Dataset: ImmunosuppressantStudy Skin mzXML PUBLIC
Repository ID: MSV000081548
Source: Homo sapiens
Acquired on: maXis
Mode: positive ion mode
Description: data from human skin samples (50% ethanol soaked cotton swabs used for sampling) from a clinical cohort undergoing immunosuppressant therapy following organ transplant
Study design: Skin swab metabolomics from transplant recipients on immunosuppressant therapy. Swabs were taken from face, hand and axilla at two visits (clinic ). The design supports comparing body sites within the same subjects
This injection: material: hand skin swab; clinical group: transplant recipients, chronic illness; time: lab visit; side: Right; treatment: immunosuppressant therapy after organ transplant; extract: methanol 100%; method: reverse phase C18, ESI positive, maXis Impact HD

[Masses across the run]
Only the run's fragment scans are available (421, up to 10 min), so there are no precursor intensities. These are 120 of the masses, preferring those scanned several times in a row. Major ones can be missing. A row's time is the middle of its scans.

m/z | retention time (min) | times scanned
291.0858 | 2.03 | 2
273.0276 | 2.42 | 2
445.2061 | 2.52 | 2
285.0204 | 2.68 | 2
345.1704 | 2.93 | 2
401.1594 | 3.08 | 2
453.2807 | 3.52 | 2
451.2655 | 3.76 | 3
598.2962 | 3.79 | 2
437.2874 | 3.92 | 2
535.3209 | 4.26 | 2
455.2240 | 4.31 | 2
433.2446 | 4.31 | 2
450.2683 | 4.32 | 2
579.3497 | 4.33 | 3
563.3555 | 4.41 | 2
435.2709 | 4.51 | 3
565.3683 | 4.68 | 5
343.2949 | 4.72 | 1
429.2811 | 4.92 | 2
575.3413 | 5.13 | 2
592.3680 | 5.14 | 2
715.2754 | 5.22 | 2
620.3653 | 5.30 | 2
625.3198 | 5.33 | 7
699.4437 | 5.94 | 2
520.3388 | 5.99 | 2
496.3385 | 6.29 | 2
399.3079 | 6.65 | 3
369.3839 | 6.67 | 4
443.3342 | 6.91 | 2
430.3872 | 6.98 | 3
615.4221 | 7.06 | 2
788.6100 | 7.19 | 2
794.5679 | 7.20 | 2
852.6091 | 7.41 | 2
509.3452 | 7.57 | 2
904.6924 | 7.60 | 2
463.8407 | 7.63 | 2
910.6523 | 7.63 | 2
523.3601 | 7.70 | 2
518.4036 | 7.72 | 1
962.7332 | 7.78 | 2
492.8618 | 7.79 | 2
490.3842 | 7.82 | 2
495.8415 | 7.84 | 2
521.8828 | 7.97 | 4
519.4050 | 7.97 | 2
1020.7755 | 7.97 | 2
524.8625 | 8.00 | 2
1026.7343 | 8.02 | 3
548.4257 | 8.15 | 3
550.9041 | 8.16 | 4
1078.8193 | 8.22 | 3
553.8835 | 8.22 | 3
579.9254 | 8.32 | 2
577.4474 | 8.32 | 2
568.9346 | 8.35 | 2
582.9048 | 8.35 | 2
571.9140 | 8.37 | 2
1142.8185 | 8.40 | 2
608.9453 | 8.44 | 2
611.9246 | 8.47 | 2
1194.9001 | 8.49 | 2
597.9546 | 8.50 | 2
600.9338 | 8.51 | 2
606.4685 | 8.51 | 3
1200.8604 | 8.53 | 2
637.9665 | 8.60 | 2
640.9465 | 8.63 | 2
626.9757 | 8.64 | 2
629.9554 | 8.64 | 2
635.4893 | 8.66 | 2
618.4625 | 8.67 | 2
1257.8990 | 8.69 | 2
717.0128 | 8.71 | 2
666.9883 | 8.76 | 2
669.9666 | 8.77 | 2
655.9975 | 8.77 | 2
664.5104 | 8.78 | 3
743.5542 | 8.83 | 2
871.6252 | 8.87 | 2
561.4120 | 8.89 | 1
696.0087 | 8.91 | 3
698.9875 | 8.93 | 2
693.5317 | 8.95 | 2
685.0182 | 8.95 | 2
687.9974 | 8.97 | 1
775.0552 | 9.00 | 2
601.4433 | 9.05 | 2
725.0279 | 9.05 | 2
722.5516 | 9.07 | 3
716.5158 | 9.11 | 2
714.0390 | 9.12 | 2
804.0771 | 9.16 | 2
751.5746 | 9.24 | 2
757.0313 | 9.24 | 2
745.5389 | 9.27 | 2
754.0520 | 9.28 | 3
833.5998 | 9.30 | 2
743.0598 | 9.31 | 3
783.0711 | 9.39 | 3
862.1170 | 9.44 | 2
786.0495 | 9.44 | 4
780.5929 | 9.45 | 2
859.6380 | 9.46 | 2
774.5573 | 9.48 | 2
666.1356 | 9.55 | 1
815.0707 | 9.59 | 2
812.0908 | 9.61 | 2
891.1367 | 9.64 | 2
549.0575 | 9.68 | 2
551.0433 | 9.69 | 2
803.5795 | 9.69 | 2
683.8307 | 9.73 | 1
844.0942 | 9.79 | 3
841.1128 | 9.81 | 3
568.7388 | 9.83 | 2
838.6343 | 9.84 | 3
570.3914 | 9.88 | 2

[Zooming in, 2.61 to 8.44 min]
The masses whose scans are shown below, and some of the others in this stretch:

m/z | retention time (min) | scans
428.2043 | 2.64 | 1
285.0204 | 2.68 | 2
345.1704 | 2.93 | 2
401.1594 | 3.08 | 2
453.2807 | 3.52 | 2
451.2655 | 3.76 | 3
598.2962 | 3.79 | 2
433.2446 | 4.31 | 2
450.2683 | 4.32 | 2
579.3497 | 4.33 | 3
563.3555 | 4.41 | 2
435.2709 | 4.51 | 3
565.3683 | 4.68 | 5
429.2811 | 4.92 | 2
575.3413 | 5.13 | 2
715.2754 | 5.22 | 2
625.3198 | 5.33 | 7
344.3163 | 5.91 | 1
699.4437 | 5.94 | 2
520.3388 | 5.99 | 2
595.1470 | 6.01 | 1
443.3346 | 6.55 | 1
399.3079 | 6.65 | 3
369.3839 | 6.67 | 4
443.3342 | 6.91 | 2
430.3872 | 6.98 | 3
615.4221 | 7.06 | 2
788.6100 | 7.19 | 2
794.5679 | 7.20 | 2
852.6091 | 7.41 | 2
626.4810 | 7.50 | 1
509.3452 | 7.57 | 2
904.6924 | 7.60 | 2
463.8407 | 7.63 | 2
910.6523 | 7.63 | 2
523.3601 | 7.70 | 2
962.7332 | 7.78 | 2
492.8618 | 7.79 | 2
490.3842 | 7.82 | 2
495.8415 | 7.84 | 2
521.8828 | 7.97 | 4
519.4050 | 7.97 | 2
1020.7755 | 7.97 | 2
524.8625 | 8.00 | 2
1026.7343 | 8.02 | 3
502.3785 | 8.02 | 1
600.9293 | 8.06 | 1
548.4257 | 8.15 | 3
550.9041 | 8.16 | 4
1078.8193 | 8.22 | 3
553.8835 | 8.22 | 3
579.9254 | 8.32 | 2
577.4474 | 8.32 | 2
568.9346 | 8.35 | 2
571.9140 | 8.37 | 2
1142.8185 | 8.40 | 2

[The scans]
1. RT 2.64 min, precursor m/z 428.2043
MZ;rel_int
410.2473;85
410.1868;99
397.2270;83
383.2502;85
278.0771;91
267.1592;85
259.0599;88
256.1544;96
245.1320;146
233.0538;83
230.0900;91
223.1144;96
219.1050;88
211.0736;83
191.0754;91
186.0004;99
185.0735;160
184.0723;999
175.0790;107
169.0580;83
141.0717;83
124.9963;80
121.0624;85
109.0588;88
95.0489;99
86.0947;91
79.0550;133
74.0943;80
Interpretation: Tentatively the lipid LPC 9:1;O2 (C17H34NO9P, [M+H]+). Estimated probability 0.59.
Assigned peaks:
  79.0550 C6H7+
  95.0489 C6H7O+
  184.0723 C5H15NO4P+
  211.0736 C7H16O5P+
  256.1544 C13H22NO4+
  267.1592 C15H23O4+

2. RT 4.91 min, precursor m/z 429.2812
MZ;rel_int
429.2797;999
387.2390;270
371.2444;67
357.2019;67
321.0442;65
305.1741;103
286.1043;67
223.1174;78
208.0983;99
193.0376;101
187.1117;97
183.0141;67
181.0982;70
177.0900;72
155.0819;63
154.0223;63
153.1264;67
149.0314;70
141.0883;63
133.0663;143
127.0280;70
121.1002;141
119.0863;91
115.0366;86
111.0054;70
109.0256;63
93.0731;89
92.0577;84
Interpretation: By mass alone: 119.0863 C9H11+.

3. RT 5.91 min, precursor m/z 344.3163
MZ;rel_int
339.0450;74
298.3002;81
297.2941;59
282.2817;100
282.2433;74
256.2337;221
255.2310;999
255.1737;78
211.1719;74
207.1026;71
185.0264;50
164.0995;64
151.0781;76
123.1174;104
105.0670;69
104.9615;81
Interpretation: Composition C20H42NO3+; not identified further. This scan alone may not settle the call. Estimated probability 0.91.
Assigned peaks:
  123.1174 C9H15+
  255.2310 C16H31O2+ (loss of C4H11NO)
  282.2433 C17H32NO2+

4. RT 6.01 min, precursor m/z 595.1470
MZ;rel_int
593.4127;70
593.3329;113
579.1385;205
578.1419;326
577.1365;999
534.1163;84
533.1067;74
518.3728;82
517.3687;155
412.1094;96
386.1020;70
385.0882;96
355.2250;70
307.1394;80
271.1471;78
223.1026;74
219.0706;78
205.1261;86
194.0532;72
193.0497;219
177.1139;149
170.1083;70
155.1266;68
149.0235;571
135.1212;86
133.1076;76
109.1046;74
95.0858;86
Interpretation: Formula candidates: C31H23N4O9+, score 0.12. Mass differences fit H2O to 577.1365. By mass alone: 95.0858 C7H11+.

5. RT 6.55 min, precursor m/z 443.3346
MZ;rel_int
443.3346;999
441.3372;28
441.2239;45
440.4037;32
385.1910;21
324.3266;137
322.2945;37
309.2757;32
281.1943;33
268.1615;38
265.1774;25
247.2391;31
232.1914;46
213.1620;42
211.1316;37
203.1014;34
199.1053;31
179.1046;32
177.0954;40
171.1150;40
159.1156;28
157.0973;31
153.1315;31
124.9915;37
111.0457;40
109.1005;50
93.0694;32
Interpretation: By mass alone: 109.1005 C8H13+, 93.0694 C7H9+.

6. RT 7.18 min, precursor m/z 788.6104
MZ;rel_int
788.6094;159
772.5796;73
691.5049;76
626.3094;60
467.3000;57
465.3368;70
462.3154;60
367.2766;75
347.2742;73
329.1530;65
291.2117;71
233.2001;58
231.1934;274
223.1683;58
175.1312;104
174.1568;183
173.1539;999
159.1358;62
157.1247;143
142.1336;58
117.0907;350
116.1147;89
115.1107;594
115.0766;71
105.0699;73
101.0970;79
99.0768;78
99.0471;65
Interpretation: Ion formula probably C40H86NO13+. Estimated probability 0.54. Class: Organooxygen compounds.
Structure candidates for C40H82O13 [M+NH4]+, most likely first:
  0.10 CCCCOCC(C)OCC(C)OCC(C)OCC(C)OCC(C)OCC(C)OCC(C)OCC(C)OCC(C)OCC(C)OCC(C)OCC(C)O
  0.90 none of these
Assigned peaks:
  101.0970 C6H13O+
  105.0699 C8H9+
  117.0907 C6H13O2+
  173.1539 C10H21O2+
  223.1683 C14H23O2+
  291.2117 C22H27+
  347.2742 C26H35+
  772.5796 C39H82NO13+ (loss of CH4)
  788.6094 C40H86NO13+ precursor

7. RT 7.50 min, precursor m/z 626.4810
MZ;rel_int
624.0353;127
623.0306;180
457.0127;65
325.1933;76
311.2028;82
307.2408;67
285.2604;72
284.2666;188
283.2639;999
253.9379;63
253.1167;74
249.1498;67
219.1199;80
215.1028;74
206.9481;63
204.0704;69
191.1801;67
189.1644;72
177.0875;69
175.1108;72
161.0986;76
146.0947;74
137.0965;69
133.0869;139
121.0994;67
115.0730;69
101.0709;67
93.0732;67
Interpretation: Tentatively CCCCCCCCCCCCCCCC(=O)OCCOCCOCCOCCOCCOCCOCCOCCO or a related isomer (C32H64O10, [M+NH4]+). This scan alone may not settle the call. Estimated probability 0.65.
Assigned peaks:
  133.0869 C6H13O3+
  137.0965 C9H13O+
  175.1108 C12H15O+
  189.1644 C14H21+
  191.1801 C14H23+
  249.1498 C15H21O3+
  283.2639 C18H35O2+
  307.2408 C23H31+

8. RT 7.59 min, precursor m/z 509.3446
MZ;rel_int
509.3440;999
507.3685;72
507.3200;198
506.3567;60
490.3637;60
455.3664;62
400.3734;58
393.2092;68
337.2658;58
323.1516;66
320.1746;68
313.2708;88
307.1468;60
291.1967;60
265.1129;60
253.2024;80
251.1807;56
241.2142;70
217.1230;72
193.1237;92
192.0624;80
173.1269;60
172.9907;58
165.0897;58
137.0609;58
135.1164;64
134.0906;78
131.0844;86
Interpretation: Ion formula probably C29H49O7+. This scan alone may not settle the call.

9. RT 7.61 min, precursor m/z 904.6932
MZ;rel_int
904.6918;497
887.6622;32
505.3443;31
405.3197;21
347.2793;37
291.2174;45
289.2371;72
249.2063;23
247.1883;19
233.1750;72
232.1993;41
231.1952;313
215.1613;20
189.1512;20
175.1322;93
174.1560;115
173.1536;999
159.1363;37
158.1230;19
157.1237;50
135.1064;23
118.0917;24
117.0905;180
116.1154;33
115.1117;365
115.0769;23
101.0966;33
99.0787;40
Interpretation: Ion formula probably C46H98NO15+. Estimated probability 0.66.
Structure candidates for C46H94O15 [M+NH4]+, most likely first:
  0.43 CCCCOCC(C)OCC(C)OCC(C)OCC(C)OCC(C)OCC(C)OCC(C)OCC(C)OCC(C)OCC(C)OCC(C)OCC(C)OCC(C)OCC(C)O
  0.09 CCCCOC(C)COC(C)COC(C)COC(C)COC(C)COC(C)COC(C)COC(C)COC(C)COC(C)COC(C)COC(C)COC(C)COC(C)CO
  0.48 none of these
Assigned peaks:
  115.1117 C7H15O+
  117.0905 C6H13O2+
  173.1536 C10H21O2+
  175.1322 C9H19O3+
  231.1952 C13H27O3+
  233.1750 C12H25O4+
  289.2371 C16H33O4+
  291.2174 C15H31O5+
  904.6918 C46H98NO15+ precursor

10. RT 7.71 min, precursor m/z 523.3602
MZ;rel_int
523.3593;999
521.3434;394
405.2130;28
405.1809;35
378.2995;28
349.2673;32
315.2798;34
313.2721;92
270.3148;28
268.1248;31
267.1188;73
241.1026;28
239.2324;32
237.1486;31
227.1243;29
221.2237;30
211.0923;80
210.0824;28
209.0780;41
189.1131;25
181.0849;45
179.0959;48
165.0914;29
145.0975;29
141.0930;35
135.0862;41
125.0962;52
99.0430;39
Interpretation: Ion formula probably C28H52NaO7+. This scan alone may not settle the call.

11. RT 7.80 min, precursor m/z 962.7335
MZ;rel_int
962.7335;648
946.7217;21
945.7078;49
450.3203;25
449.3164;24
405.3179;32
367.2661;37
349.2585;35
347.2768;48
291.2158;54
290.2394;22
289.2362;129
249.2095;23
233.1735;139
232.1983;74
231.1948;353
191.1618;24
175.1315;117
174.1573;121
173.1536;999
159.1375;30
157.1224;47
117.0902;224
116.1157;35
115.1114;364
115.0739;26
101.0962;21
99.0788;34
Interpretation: Ion formula probably C49H104NO16+. Estimated probability 0.50.
Structure candidates for C49H100O16 [M+NH4]+, most likely first:
  0.13 CCCCOCC(C)OCC(C)OCC(C)OCC(C)OCC(C)OCC(C)OCC(C)OCC(C)OCC(C)OCC(C)OCC(C)OCC(C)OCC(C)OCC(C)OCC(C)O (in silico)
  0.87 none of these
Assigned peaks:
  115.1114 C7H15O+
  117.0902 C6H13O2+
  157.1224 C9H17O2+
  173.1536 C10H21O2+
  231.1948 C13H27O3+
  233.1735 C12H25O4+
  289.2362 C16H33O4+
  291.2158 C15H31O5+
  945.7078 C49H101O16+ (loss of NH3)
  962.7335 C49H104NO16+ precursor

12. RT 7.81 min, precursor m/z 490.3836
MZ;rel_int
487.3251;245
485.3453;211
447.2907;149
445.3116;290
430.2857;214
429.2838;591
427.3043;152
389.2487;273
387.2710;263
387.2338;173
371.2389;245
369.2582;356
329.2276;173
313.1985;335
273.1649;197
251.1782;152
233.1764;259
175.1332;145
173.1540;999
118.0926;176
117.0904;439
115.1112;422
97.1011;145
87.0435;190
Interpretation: By mass alone: 97.1011 C7H13+, 87.0435 C4H7O2+.

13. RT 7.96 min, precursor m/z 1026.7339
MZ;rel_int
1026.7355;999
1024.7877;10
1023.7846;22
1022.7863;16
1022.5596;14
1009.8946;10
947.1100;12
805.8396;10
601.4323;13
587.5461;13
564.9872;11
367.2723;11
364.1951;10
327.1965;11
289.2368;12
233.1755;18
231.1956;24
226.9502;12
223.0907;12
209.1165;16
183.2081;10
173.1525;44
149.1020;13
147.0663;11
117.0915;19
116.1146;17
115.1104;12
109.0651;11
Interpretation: By mass alone: 117.0915 C6H13O2+, 109.0651 C7H9O+.

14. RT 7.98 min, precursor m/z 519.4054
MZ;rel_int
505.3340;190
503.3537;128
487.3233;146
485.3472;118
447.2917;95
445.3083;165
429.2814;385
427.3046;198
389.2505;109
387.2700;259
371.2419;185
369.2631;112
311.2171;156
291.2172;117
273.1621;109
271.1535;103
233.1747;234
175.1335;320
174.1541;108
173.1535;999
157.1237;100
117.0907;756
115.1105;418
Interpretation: Ion formula probably C32H55O5+. This scan alone may not settle the call.

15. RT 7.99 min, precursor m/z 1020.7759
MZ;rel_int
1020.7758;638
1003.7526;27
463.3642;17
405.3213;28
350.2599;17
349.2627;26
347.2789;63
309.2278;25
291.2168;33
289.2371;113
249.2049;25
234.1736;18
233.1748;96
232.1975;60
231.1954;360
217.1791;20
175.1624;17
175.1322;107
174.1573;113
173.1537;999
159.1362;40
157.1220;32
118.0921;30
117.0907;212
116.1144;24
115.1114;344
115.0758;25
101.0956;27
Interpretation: Ion formula probably C52H110NO17+. Estimated probability 0.64.
Structure candidates for C52H106O17 [M+NH4]+, most likely first:
  0.48 CCCCOCC(C)OCC(C)OCC(C)OCC(C)OCC(C)OCC(C)OCC(C)OCC(C)OCC(C)OCC(C)OCC(C)OCC(C)OCC(C)OCC(C)OCC(C)OCC(C)O
  0.52 none of these
Assigned peaks:
  115.1114 C7H15O+
  117.0907 C6H13O2+
  173.1537 C10H21O2+
  175.1322 C9H19O3+
  231.1954 C13H27O3+
  233.1748 C12H25O4+
  289.2371 C16H33O4+
  347.2789 C19H39O5+
  1020.7758 C52H110NO17+ precursor

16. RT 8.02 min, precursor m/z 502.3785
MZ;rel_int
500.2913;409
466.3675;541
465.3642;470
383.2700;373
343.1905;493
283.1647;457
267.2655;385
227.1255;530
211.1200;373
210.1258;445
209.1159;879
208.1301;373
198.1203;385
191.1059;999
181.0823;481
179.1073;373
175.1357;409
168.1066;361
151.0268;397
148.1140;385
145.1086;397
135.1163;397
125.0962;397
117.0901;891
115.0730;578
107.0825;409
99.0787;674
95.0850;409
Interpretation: By mass alone: 135.1163 C10H15+, 95.0850 C7H11+.

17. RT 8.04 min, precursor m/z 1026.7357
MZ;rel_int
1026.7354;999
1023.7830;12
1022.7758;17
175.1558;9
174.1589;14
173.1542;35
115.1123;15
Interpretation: By mass alone: 173.1542 C10H21O2+, 115.1123 C7H15O+.

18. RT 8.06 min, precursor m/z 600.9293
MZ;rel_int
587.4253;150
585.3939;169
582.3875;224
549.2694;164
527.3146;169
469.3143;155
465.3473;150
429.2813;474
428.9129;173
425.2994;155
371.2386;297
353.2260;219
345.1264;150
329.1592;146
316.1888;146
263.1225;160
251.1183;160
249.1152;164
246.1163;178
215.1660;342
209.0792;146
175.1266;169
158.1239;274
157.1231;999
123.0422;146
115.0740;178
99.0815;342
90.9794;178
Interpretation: By mass alone: 157.1231 C9H17O2+, 99.0815 C6H11O+.

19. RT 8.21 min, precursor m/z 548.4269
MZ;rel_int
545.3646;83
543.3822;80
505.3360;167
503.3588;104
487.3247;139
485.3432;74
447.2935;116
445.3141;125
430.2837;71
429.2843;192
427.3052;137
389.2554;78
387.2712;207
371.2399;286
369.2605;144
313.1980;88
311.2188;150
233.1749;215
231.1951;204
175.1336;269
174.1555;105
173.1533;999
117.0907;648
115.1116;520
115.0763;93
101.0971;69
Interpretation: By mass alone: 115.0763 C6H11O2+, 101.0971 C6H13O+.

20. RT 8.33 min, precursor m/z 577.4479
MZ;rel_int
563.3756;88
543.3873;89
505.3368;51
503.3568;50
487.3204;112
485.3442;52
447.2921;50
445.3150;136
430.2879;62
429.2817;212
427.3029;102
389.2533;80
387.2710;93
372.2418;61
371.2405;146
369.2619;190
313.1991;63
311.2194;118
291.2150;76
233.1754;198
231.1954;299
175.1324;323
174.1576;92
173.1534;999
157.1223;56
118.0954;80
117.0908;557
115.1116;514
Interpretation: Ion formula probably C35H61O6+. This scan alone may not settle the call. Estimated probability 0.83.
Assigned peaks:
  115.1116 C7H15O+
  117.0908 C6H13O2+
  157.1223 C9H17O2+
  173.1534 C10H21O2+
  175.1324 C9H19O3+
  231.1954 C13H27O3+
  233.1754 C12H25O4+
  291.2150 C15H31O5+
  313.1991 C17H29O5+
  369.2619 C21H37O5+
  371.2405 C20H35O6+
  427.3029 C24H43O6+

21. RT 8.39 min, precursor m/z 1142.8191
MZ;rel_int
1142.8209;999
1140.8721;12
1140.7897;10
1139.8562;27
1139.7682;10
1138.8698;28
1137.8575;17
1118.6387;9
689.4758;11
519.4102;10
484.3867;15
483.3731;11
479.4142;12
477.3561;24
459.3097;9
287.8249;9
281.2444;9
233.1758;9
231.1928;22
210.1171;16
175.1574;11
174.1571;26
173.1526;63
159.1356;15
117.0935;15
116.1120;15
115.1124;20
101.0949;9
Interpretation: By mass alone: 115.1124 C7H15O+.

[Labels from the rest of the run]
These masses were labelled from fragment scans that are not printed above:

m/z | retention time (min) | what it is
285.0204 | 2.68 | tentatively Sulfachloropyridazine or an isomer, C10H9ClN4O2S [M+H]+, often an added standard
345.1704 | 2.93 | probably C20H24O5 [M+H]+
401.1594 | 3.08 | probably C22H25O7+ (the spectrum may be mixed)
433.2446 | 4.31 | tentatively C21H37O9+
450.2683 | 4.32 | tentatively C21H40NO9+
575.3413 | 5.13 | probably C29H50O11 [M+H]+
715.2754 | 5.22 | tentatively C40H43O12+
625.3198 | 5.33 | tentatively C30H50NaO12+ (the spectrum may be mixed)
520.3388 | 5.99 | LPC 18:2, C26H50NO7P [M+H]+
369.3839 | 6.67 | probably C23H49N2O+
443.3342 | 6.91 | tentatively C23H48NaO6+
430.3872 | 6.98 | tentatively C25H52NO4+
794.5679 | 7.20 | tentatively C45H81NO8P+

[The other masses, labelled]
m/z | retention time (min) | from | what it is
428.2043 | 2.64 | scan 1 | tentatively LPC 9:1;O2, C17H34NO9P [M+H]+
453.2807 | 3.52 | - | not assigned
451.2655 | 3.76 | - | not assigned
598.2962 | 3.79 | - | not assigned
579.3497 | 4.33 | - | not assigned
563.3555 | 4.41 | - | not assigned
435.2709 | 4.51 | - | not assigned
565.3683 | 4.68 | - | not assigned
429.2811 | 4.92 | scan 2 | not assigned
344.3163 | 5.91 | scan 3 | probably C20H42NO3+
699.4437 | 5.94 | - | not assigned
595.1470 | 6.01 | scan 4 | not assigned
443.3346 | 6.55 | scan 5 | not assigned
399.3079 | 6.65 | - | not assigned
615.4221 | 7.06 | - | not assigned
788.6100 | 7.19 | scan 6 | tentatively C40H86NO13+
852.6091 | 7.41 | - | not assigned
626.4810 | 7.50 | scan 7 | tentatively CCCCCCCCCCCCCCCC(=O)OCCOCCOCCOCCOCCOCCOCCOCCO or an isomer, C32H64O10 [M+NH4]+, usually a lab contaminant
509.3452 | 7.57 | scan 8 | tentatively C29H49O7+
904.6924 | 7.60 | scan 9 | tentatively C46H98NO15+
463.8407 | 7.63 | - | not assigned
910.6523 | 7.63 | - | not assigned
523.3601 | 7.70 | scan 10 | tentatively C28H52NaO7+
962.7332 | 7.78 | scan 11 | tentatively C49H104NO16+
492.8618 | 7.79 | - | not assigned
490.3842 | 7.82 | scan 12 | not assigned
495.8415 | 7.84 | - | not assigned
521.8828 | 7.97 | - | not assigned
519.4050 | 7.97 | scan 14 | tentatively C32H55O5+
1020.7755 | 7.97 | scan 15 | tentatively C52H110NO17+
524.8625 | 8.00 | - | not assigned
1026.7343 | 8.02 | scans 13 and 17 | not assigned
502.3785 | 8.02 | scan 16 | not assigned
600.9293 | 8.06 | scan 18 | not assigned
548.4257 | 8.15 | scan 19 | not assigned
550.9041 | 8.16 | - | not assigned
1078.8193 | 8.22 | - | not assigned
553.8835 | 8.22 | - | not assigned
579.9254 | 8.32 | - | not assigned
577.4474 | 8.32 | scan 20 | tentatively C35H61O6+
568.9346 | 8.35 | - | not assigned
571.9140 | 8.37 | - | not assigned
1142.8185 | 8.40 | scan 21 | not assigned